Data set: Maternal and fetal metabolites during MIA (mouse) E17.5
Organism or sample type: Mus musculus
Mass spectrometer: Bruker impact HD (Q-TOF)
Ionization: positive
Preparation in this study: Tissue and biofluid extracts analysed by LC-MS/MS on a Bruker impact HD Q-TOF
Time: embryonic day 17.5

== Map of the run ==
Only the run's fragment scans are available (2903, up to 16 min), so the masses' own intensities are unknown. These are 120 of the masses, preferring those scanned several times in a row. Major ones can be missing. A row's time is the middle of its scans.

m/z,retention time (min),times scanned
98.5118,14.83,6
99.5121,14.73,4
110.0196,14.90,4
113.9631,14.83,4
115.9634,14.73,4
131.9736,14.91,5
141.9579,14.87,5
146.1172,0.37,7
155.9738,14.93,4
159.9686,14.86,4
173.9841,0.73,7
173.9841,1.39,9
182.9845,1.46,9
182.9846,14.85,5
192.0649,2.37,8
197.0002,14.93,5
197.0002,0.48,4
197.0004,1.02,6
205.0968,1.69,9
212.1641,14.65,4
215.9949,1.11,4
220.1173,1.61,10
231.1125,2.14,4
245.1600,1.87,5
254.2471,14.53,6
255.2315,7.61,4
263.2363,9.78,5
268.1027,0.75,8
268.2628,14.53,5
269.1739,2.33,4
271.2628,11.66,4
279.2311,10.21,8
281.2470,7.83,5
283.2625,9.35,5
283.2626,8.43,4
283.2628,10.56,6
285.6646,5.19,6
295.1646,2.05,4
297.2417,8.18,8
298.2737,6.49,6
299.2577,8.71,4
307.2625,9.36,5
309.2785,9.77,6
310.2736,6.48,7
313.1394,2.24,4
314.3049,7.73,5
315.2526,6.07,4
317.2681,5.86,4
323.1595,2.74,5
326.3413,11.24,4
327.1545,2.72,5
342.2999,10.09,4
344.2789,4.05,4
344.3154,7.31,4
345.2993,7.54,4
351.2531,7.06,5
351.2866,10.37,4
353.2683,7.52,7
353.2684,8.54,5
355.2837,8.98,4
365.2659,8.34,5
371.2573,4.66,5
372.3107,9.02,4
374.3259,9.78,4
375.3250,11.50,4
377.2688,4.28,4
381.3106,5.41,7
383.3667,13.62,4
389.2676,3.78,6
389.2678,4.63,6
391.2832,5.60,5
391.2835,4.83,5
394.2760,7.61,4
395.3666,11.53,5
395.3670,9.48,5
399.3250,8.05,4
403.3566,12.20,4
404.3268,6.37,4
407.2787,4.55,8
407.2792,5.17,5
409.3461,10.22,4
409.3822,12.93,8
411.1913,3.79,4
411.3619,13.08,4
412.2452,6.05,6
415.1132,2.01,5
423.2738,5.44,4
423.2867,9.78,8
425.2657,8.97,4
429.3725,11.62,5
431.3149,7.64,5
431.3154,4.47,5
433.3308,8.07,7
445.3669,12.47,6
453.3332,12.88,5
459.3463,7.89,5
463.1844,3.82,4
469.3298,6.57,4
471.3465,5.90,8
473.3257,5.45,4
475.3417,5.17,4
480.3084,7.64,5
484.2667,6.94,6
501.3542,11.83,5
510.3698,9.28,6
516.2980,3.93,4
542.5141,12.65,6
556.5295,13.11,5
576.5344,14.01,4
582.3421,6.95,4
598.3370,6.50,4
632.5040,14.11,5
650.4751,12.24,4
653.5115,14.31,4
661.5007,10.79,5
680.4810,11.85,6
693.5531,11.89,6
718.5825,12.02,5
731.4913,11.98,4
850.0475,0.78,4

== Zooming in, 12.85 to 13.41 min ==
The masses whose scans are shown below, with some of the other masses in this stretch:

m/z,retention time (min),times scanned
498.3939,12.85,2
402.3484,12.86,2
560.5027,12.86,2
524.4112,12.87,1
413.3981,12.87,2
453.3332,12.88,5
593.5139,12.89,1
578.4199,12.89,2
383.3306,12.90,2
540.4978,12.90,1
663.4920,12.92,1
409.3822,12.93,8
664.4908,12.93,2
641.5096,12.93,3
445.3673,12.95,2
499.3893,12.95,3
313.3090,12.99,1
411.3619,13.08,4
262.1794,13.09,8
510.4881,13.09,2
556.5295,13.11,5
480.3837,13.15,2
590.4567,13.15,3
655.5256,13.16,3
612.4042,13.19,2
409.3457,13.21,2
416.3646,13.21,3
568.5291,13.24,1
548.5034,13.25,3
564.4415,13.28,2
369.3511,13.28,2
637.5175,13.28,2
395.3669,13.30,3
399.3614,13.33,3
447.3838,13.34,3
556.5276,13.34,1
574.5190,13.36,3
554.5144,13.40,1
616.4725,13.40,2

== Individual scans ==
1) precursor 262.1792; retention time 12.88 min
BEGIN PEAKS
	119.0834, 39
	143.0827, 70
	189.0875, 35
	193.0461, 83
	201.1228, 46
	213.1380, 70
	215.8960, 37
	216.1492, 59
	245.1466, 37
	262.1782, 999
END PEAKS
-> Tentative composition C16H24NO2+. This scan alone may not settle the call.

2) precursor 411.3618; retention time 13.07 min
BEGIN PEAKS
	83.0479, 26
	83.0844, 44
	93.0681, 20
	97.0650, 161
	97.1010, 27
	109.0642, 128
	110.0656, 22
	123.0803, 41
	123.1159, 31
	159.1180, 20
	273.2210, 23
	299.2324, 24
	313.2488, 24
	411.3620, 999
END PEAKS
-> C29H47O+; most likely C29H46O as [M+H]+. No structure assigned. Class: Steroids and steroid derivatives.
Peaks: m/z 83.0479 C5H7O+; m/z 83.0844 C6H11+; m/z 97.0650 C6H9O+; m/z 97.1010 C7H13+; m/z 109.0642 C7H9O+; m/z 123.0803 C8H11O+; m/z 123.1159 C9H15+; m/z 273.2210 C19H29O+; m/z 411.3620 C29H47O+ precursor
Possible structures for C29H46O [M+H]+ (probability): 0.21 Stigmasta-4,22-dien-3-one, CCC(C=CC(C)C1CCC2C3CCC4=CC(=O)CCC4(C)C3CCC12C)C(C)C; 0.03 C=C(CCC(C)C1CCC2C3CCC4=CC(=O)CCC4(C)C3CCC12C)C(C)CC; 0.76 something else

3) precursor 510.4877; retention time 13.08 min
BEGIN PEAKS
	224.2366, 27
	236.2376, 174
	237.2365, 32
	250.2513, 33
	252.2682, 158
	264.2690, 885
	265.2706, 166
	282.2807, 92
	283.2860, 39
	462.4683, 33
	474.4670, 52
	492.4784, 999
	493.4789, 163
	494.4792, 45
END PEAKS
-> Ion formula C32H64NO3+; adduct and structure open. This scan alone may not settle the call.

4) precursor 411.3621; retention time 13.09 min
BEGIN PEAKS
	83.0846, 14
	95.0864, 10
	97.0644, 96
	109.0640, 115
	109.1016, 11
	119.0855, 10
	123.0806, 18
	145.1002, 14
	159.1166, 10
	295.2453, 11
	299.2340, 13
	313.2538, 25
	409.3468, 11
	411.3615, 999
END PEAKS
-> C29H47O+; most likely C29H46O as [M+H]+. No structure assigned.
Peaks: m/z 83.0846 C6H11+; m/z 97.0644 C6H9O+; m/z 109.0640 C7H9O+; m/z 109.1016 C8H13+; m/z 119.0855 C9H11+; m/z 123.0806 C8H11O+; m/z 145.1002 C11H13+; m/z 159.1166 C12H15+; m/z 411.3615 C29H47O+ precursor
Possible structures for C29H46O [M+H]+ (probability): 0.21 Stigmasta-4,22-dien-3-one, CCC(C=CC(C)C1CCC2C3CCC4=CC(=O)CCC4(C)C3CCC12C)C(C)C; 0.03 C=C(CCC(C)C1CCC2C3CCC4=CC(=O)CCC4(C)C3CCC12C)C(C)CC; 0.76 something else

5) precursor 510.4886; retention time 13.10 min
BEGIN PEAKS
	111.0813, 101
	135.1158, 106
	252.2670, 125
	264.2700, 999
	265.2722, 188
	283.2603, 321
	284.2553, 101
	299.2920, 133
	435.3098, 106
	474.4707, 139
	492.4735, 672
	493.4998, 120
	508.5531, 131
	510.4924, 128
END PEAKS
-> Ion formula C32H64NO3+; adduct and structure open.

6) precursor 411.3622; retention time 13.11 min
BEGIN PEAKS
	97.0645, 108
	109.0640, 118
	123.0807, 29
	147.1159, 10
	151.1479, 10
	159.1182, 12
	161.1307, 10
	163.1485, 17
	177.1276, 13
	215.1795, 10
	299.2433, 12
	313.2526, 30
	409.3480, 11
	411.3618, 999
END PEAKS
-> C29H47O+; most likely C29H46O as [M+H]+. No structure assigned. Class: Steroids and steroid derivatives.
Peaks: m/z 97.0645 C6H9O+; m/z 109.0640 C7H9O+; m/z 123.0807 C8H11O+; m/z 147.1159 C11H15+; m/z 151.1479 C11H19+; m/z 177.1276 C12H17O+; m/z 215.1795 C16H23+; m/z 313.2526 C22H33O+; m/z 411.3618 C29H47O+ precursor
Possible structures for C29H46O [M+H]+ (probability): 0.21 Stigmasta-4,22-dien-3-one, CCC(C=CC(C)C1CCC2C3CCC4=CC(=O)CCC4(C)C3CCC12C)C(C)C; 0.03 C=C(CCC(C)C1CCC2C3CCC4=CC(=O)CCC4(C)C3CCC12C)C(C)CC; 0.76 something else

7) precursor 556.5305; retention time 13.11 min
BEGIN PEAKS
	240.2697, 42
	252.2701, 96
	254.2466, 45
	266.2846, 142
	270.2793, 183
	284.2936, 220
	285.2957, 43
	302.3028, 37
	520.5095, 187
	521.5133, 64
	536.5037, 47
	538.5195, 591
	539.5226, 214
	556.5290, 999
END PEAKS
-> Probably Cer 34:0;O3, C34H69NO4, as [M+H]+.
Peaks: m/z 254.2466 C16H32NO+; m/z 270.2793 C17H36NO+; m/z 284.2936 C18H38NO+; m/z 302.3028 C18H40NO2+; m/z 538.5195 C34H68NO3+; m/z 556.5290 C34H70NO4+ precursor

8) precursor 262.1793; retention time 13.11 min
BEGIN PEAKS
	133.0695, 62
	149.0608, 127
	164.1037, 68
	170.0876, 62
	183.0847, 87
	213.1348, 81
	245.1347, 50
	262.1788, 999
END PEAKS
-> Tentative composition C16H24NO2+. This scan alone may not settle the call.

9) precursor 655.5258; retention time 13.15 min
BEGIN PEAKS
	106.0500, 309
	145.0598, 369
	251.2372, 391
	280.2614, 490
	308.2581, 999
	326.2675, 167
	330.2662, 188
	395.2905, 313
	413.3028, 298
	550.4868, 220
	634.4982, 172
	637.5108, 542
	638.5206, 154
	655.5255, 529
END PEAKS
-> C37H71N2O7+; most likely C37H70N2O7 as [M+H]+. No structure assigned.
Peaks: m/z 106.0500 C3H8NO3+; m/z 145.0598 C5H9N2O3+; m/z 251.2372 C17H31O+; m/z 280.2614 C18H34NO+; m/z 308.2581 C19H34NO2+; m/z 326.2675 C19H36NO3+; m/z 330.2662 C21H34N2O+•; m/z 395.2905 C22H39N2O4+; m/z 637.5108 C37H69N2O6+; m/z 638.5206 C37H70N2O6+•; m/z 655.5255 C37H71N2O7+ precursor
Possible structures for C37H70N2O7 [M+H]+ (probability): 0.49 CC(C)CCCCCCCCCCCC(=O)OC(CCCCCCCCCCCC(C)C)CC(=O)NCC(=O)NC(CO)C(=O)O; 0.05 NAGlySer 15:0/17:0, CCCCCCCCCCCCCCC(=O)OC(CCCCCCCC)CCCCCCCC(=O)NCC(=O)NC(CO)C(=O)O; 0.46 something else

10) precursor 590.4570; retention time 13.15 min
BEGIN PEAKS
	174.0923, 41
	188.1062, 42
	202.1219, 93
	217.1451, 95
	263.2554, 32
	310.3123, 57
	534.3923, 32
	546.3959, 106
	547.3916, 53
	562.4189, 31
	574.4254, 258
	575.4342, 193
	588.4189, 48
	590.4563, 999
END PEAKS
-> Losses from the precursor: C4H8 to 534.3923.

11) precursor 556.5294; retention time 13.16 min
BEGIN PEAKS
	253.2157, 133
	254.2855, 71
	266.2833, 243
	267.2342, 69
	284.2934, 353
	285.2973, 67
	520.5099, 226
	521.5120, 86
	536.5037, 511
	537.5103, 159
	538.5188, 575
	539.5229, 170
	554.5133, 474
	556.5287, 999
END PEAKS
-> C34H70NO4+; most likely C34H69NO4 as [M+H]+. No structure assigned. Class: Sphingolipids.
Peaks: m/z 253.2157 C16H29O2+; m/z 266.2833 C18H36N+; m/z 284.2934 C18H38NO+; m/z 538.5188 C34H68NO3+; m/z 556.5287 C34H70NO4+ precursor

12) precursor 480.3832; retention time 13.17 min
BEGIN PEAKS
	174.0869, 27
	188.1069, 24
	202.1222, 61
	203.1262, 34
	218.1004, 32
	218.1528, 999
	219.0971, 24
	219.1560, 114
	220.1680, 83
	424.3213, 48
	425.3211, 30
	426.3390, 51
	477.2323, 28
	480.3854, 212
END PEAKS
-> Ranked ion formulas (unconfirmed): C32H50NO2+ 0.74. Under C32H50NO2+: assigned product ions: 424.3213 C28H42NO2+, 220.1680 C14H22NO+, 218.1528 C14H20NO+, 202.1222 C13H16NO+.

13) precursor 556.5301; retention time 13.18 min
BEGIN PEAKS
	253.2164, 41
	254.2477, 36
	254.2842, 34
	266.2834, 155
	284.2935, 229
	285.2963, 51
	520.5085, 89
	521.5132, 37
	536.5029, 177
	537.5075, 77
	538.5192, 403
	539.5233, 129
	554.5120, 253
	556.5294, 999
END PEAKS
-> C34H70NO4+; most likely C34H69NO4 as [M+H]+. No structure assigned. Class: Sphingolipids.
Peaks: m/z 253.2164 C16H29O2+; m/z 254.2477 C16H32NO+; m/z 254.2842 C17H36N+; m/z 266.2834 C18H36N+; m/z 284.2935 C18H38NO+; m/z 520.5085 C34H66NO2+; m/z 538.5192 C34H68NO3+; m/z 556.5294 C34H70NO4+ precursor

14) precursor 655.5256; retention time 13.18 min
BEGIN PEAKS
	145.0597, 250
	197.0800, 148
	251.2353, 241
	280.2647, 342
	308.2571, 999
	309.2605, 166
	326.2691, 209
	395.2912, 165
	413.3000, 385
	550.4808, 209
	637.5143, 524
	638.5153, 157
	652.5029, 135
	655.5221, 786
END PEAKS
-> C37H71N2O7+; most likely C37H70N2O7 as [M+H]+. No structure assigned. Class: Carboxylic acids and derivatives.
Peaks: m/z 145.0597 C5H9N2O3+; m/z 197.0800 C10H13O4+; m/z 251.2353 C17H31O+; m/z 308.2571 C19H34NO2+; m/z 326.2691 C19H36NO3+; m/z 413.3000 C22H41N2O5+; m/z 550.4808 C34H64NO4+; m/z 637.5143 C37H69N2O6+; m/z 655.5221 C37H71N2O7+ precursor

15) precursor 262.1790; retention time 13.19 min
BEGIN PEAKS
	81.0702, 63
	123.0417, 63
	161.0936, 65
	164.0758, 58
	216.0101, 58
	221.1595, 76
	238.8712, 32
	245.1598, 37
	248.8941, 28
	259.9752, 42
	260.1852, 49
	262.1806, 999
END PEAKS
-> Tentative composition C16H24NO2+. This scan alone may not settle the call.

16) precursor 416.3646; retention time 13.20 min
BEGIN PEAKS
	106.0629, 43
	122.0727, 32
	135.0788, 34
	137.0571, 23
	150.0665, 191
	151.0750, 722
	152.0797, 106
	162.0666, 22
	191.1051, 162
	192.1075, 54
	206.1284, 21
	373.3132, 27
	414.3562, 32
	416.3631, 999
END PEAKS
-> Ranked ion formulas (unconfirmed): C24H51NO2P+ 0.18.

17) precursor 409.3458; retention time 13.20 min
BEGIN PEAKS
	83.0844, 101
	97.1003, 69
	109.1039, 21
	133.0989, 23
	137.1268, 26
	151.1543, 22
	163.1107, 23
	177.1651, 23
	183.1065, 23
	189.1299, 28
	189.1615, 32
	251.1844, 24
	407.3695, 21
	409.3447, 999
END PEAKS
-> Fragments with one fitting formula: 97.1003 C7H13+.

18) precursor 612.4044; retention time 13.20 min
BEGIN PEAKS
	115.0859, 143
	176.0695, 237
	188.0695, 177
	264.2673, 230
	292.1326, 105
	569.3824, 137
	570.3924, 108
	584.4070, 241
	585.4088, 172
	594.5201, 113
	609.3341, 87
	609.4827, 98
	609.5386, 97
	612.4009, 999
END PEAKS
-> Losses from the precursor: CO to 584.4070, C2H2O to 570.3924. Fragments with one fitting formula: 115.0859 C5H11N2O+.

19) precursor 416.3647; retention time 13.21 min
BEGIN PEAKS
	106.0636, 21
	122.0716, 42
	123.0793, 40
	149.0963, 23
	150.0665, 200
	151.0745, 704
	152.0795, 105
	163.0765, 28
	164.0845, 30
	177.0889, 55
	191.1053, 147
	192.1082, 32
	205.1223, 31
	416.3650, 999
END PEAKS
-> Ranked ion formulas (unconfirmed): C24H51NO2P+ 0.12.

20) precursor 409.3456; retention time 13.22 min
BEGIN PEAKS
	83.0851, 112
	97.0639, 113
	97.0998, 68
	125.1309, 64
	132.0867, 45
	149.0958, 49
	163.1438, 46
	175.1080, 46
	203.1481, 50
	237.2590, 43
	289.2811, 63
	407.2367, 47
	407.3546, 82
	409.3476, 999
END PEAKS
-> Fragments with one fitting formula: 163.1438 C7H19N2O2+, 149.0958 C10H13O+, 83.0851 C6H11+.

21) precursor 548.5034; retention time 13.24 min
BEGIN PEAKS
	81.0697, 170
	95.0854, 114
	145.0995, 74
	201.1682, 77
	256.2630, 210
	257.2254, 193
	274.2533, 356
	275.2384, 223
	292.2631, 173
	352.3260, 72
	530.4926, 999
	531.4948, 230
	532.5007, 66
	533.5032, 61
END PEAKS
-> Tentative composition C35H66NO3+. This scan alone may not settle the call.
Peaks: m/z 81.0697 C6H9+; m/z 95.0854 C7H11+; m/z 256.2630 C16H34NO+; m/z 257.2254 C19H29+; m/z 292.2631 C19H34NO+; m/z 530.4926 C35H64NO2+

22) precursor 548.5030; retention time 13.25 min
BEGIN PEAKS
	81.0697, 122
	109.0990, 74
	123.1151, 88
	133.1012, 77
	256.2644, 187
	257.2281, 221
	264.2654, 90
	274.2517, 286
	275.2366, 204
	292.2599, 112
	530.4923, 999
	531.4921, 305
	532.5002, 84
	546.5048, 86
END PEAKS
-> Tentative composition C35H66NO3+. This scan alone may not settle the call.
Peaks: m/z 81.0697 C6H9+; m/z 133.1012 C10H13+; m/z 274.2517 C19H32N+; m/z 275.2366 C19H31O+; m/z 530.4923 C35H64NO2+

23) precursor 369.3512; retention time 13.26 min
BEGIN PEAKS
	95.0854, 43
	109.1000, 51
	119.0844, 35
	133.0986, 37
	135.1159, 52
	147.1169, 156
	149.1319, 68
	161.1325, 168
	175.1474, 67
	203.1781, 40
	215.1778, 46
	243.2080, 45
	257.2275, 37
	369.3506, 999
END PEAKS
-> Ion formula C27H45+; adduct and structure open. Class: Steroids and steroid derivatives.
Peaks: m/z 95.0854 C7H11+; m/z 109.1000 C8H13+; m/z 119.0844 C9H11+; m/z 135.1159 C10H15+; m/z 147.1169 C11H15+; m/z 149.1319 C11H17+; m/z 161.1325 C12H17+; m/z 175.1474 C13H19+; m/z 203.1781 C15H23+; m/z 215.1778 C16H23+; m/z 369.3506 C27H45+ precursor

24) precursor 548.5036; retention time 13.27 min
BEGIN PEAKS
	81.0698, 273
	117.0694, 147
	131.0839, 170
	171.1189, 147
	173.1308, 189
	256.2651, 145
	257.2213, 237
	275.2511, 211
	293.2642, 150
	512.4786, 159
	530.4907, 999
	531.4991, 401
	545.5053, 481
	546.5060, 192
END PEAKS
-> Tentative composition C35H66NO3+.
Peaks: m/z 81.0698 C6H9+; m/z 117.0694 C9H9+; m/z 512.4786 C35H62NO+; m/z 530.4907 C35H64NO2+; m/z 531.4991 C35H65NO2+•

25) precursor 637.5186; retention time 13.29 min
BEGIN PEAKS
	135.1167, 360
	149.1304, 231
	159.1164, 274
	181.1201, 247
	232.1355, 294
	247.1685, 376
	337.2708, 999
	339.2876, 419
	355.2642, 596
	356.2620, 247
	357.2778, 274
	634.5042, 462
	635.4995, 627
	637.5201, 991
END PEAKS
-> Tentative composition C42H69O4+.

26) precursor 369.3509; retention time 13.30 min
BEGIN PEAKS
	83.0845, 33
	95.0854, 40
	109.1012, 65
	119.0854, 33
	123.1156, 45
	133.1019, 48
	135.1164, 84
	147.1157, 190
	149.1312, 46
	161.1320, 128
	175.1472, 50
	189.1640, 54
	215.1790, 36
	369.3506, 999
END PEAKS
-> Ion formula C27H45+; adduct and structure open.
Peaks: m/z 83.0845 C6H11+; m/z 95.0854 C7H11+; m/z 109.1012 C8H13+; m/z 119.0854 C9H11+; m/z 123.1156 C9H15+; m/z 135.1164 C10H15+; m/z 147.1157 C11H15+; m/z 149.1312 C11H17+; m/z 161.1320 C12H17+; m/z 175.1472 C13H19+; m/z 189.1640 C14H21+; m/z 215.1790 C16H23+; m/z 369.3506 C27H45+ precursor

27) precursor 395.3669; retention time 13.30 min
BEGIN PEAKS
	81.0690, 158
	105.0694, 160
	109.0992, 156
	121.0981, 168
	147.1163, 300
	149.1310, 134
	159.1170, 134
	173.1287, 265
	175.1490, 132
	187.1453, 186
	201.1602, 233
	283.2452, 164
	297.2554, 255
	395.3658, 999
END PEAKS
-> Ion formula C29H47+; adduct and structure open.

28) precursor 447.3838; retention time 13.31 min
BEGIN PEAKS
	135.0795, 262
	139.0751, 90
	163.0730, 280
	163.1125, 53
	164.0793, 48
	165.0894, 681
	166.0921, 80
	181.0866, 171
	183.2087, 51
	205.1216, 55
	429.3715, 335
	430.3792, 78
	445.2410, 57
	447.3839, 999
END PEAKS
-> Ion formula C29H51O3+; adduct and structure open. This scan alone may not settle the call.
Peaks: m/z 135.0795 C9H11O+; m/z 139.0751 C8H11O2+; m/z 165.0894 C10H13O2+; m/z 205.1216 C13H17O2+; m/z 429.3715 C29H49O2+; m/z 430.3792 C29H50O2+•; m/z 447.3839 C29H51O3+ precursor
Possible structures for C29H50O3 [M+H]+ (probability): 0.26 Tocopherylquinone, CC1=C(C)C(=O)C(CCC(C)(O)CCCC(C)CCCC(C)CCCC(C)C)=C(C)C1=O; 0.10 Cc1c(O)c(C)c2c(c1CO)OC(C)(CCCC(C)CCCC(C)CCCC(C)C)CC2; 0.05 Cc1c(C)c2c(c(C)c1O)CCC(C)(CCCC(C)CCCC(C)CCC(O)C(C)C)O2; 0.04 Cc1c(C)c2c(c(C)c1O)CCC(C)(CCCC(C)CC(O)CC(C)CCCC(C)C)O2; 0.04 13-hydroxy-alpha-tocopherol, Cc1c(C)c2c(c(C)c1O)CCC(C)(CCCC(C)CCCC(C)CCCC(C)CO)O2; 0.51 something else

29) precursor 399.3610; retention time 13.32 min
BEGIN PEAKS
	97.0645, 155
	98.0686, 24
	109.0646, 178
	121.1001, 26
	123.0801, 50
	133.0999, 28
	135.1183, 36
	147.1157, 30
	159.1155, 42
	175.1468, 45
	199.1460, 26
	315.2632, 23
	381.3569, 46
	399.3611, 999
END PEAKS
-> Ion formula C28H47O+; adduct and structure open. Class: Steroids and steroid derivatives.
Peaks: m/z 97.0645 C6H9O+; m/z 109.0646 C7H9O+; m/z 121.1001 C9H13+; m/z 123.0801 C8H11O+; m/z 133.0999 C10H13+; m/z 147.1157 C11H15+; m/z 159.1155 C12H15+; m/z 175.1468 C13H19+; m/z 399.3611 C28H47O+ precursor
Possible structures for C28H46O [M+H]+ (probability): 0.21 CCC(C)CCCC(C)C1CCC2C3CCC4=CC(=O)CCC4(C)C3CCC12C; 0.08 campest-4-en-3-one, CC(C)C(C)CCC(C)C1CCC2C3CCC4=CC(=O)CCC4(C)C3CCC12C; 0.05 CC(C)CCCC(C)C1CCC2C3C(C)CC4=CC(=O)CCC4(C)C3CCC12C; 0.04 CCC(CCCC(C)C)C1CCC2C3CCC4=CC(=O)CCC4(C)C3CCC12C; 0.62 something else

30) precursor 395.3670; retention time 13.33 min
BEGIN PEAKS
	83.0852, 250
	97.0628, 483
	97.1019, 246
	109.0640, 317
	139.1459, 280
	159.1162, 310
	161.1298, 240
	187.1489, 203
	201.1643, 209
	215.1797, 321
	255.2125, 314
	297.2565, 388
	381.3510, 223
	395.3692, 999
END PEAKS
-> Fragments with one fitting formula: 159.1162 C12H15+, 83.0852 C6H11+.

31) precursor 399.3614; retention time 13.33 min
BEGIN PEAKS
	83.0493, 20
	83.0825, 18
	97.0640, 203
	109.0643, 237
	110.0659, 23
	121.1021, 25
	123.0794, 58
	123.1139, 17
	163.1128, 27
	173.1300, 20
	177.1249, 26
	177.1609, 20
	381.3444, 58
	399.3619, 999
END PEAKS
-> C28H47O+; most likely C28H46O as [M+H]+. No structure assigned. Class: Steroids and steroid derivatives. This scan alone may not settle the call.
Peaks: m/z 83.0493 C5H7O+; m/z 97.0640 C6H9O+; m/z 109.0643 C7H9O+; m/z 123.0794 C8H11O+; m/z 399.3619 C28H47O+ precursor
Possible structures for C28H46O [M+H]+ (probability): 0.43 campest-4-en-3-one, CC(C)C(C)CCC(C)C1CCC2C3CCC4=CC(=O)CCC4(C)C3CCC12C; 0.09 CCC(C)CCCC(C)C1CCC2C3CCC4=CC(=O)CCC4(C)C3CCC12C; 0.04 CCC(CCCC1CCC2C3CCC4=CC(=O)CCC4(C)C3CCC12C)C(C)C; 0.04 CC(C)CCCC(C)C1CCC2C3C(C)CC4=CC(=O)CCC4(C)C3CCC12C; 0.04 CC(C)CCCC(C)C1CCC2C3CC(C)C4=CC(=O)CCC4(C)C3CCC12C; 0.36 something else

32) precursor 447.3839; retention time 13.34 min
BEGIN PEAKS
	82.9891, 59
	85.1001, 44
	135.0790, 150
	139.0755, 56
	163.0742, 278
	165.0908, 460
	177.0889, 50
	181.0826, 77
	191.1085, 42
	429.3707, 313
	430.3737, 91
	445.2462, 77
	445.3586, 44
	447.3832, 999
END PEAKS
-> Tentative composition C29H51O3+. This scan alone may not settle the call.
Peaks: m/z 85.1001 C6H13+; m/z 135.0790 C9H11O+; m/z 139.0755 C8H11O2+; m/z 163.0742 C10H11O2+; m/z 165.0908 C10H13O2+; m/z 429.3707 C29H49O2+; m/z 447.3832 C29H51O3+ precursor
Possible structures for C29H50O3 [M+H]+ (probability): 0.33 Tocopherylquinone, CC1=C(C)C(=O)C(CCC(C)(O)CCCC(C)CCCC(C)CCCC(C)C)=C(C)C1=O; 0.04 CCCCCCCCCCCCCCCCC(C)(O)CCC1=C(C)C(=O)C(C)=C(C)C1=O; 0.04 13-hydroxy-alpha-tocopherol, Cc1c(C)c2c(c(C)c1O)CCC(C)(CCCC(C)CCCC(C)CCCC(C)CO)O2; 0.59 something else

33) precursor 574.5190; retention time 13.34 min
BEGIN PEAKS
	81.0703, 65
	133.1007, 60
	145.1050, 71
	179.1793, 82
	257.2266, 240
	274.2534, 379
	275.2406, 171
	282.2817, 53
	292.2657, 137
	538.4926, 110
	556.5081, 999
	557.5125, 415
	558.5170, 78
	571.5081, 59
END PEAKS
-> C37H68NO3+; most likely C37H67NO3 as [M+H]+. No structure assigned. Class: Sphingolipids.
Peaks: m/z 81.0703 C6H9+; m/z 133.1007 C10H13+; m/z 179.1793 C13H23+; m/z 257.2266 C19H29+; m/z 556.5081 C37H66NO2+

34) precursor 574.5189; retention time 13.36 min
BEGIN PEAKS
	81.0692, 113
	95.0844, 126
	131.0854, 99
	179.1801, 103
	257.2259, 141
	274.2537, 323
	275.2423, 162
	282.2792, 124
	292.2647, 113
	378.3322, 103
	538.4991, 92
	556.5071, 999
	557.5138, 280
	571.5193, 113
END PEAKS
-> C37H68NO3+; most likely C37H67NO3 as [M+H]+. No structure assigned.
Peaks: m/z 81.0692 C6H9+; m/z 95.0844 C7H11+; m/z 131.0854 C10H11+; m/z 257.2259 C19H29+; m/z 282.2792 C18H36NO+; m/z 556.5071 C37H66NO2+; m/z 557.5138 C37H67NO2+•

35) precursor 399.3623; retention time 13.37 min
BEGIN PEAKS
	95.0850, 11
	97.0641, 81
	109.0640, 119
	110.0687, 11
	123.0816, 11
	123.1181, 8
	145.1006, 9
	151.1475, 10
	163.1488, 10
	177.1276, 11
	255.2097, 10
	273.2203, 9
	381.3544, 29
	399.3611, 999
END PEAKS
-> C28H47O+; most likely C28H46O as [M+H]+. No structure assigned. Class: Steroids and steroid derivatives.
Peaks: m/z 95.0850 C7H11+; m/z 97.0641 C6H9O+; m/z 109.0640 C7H9O+; m/z 145.1006 C11H13+; m/z 151.1475 C11H19+; m/z 177.1276 C12H17O+; m/z 255.2097 C19H27+; m/z 273.2203 C19H29O+; m/z 399.3611 C28H47O+ precursor
Possible structures for C28H46O [M+H]+ (probability): 0.48 campest-4-en-3-one, CC(C)C(C)CCC(C)C1CCC2C3CCC4=CC(=O)CCC4(C)C3CCC12C; 0.10 CCC(C)CCCC(C)C1CCC2C3CCC4=CC(=O)CCC4(C)C3CCC12C; 0.04 CCC(CCCC1CCC2C3CCC4=CC(=O)CCC4(C)C3CCC12C)C(C)C; 0.04 CC(C)CCCC(C)C1CCC2C3C(C)CC4=CC(=O)CCC4(C)C3CCC12C; 0.04 CC(C)CCCC(C)C1CCC2C3CC(C)C4=CC(=O)CCC4(C)C3CCC12C; 0.30 something else

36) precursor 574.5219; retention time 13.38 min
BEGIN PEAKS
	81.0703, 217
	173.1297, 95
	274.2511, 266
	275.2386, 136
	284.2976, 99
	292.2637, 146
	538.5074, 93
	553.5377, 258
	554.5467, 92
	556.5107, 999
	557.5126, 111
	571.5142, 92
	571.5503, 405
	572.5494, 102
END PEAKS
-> Ion formula C37H68NO3+; adduct and structure open. This scan alone may not settle the call.

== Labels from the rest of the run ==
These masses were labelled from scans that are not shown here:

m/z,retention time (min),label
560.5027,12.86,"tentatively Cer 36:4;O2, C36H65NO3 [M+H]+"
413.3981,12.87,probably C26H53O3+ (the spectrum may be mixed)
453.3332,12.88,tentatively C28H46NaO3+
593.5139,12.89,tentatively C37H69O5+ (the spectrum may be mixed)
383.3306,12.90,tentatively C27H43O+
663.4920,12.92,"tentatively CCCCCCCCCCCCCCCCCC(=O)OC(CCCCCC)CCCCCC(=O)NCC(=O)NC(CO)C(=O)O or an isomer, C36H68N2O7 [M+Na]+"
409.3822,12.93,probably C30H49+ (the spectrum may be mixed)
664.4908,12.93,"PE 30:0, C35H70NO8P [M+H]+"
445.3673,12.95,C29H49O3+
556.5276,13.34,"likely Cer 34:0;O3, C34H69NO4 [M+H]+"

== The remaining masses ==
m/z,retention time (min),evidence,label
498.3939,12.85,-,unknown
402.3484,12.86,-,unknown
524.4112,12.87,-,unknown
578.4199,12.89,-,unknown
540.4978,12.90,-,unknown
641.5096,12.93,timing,probably [M+H]+ of the molecule that gives 663.4920 (C36H68N2O7)
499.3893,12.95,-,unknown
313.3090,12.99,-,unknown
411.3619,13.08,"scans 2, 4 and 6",probably C29H46O [M+H]+
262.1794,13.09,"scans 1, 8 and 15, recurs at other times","tentatively C16H24NO2+ (perhaps background, or a peak's tail)"
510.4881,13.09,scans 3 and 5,probably C32H64NO3+
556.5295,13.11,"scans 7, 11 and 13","likely Cer 34:0;O3, C34H69NO4 [M+H]+"
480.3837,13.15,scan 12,unknown
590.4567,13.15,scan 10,unknown
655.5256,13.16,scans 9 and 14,probably C37H70N2O7 [M+H]+
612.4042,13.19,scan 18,unknown
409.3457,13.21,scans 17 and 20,unknown
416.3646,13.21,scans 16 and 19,unknown
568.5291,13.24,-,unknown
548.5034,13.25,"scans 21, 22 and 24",tentatively C35H66NO3+
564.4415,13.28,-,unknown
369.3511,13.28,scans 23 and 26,C27H45+
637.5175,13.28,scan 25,tentatively C42H69O4+
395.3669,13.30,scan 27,probably C29H47+
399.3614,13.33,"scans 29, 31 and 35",probably C28H46O [M+H]+
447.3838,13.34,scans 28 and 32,probably C29H51O3+
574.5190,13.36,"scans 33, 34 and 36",probably C37H67NO3 [M+H]+
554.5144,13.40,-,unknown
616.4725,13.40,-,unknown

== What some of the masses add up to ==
- At 12.92 min, 2 masses probably come from one molecule, tentatively CCCCCCCCCCCCCCCCCC(=O)OC(CCCCCC)CCCCCC(=O)NCC(=O)NC(CO)C(=O)O or an isomer (C36H68N2O7): 663.4920 [M+Na]+ and 641.5096 [M+H]+.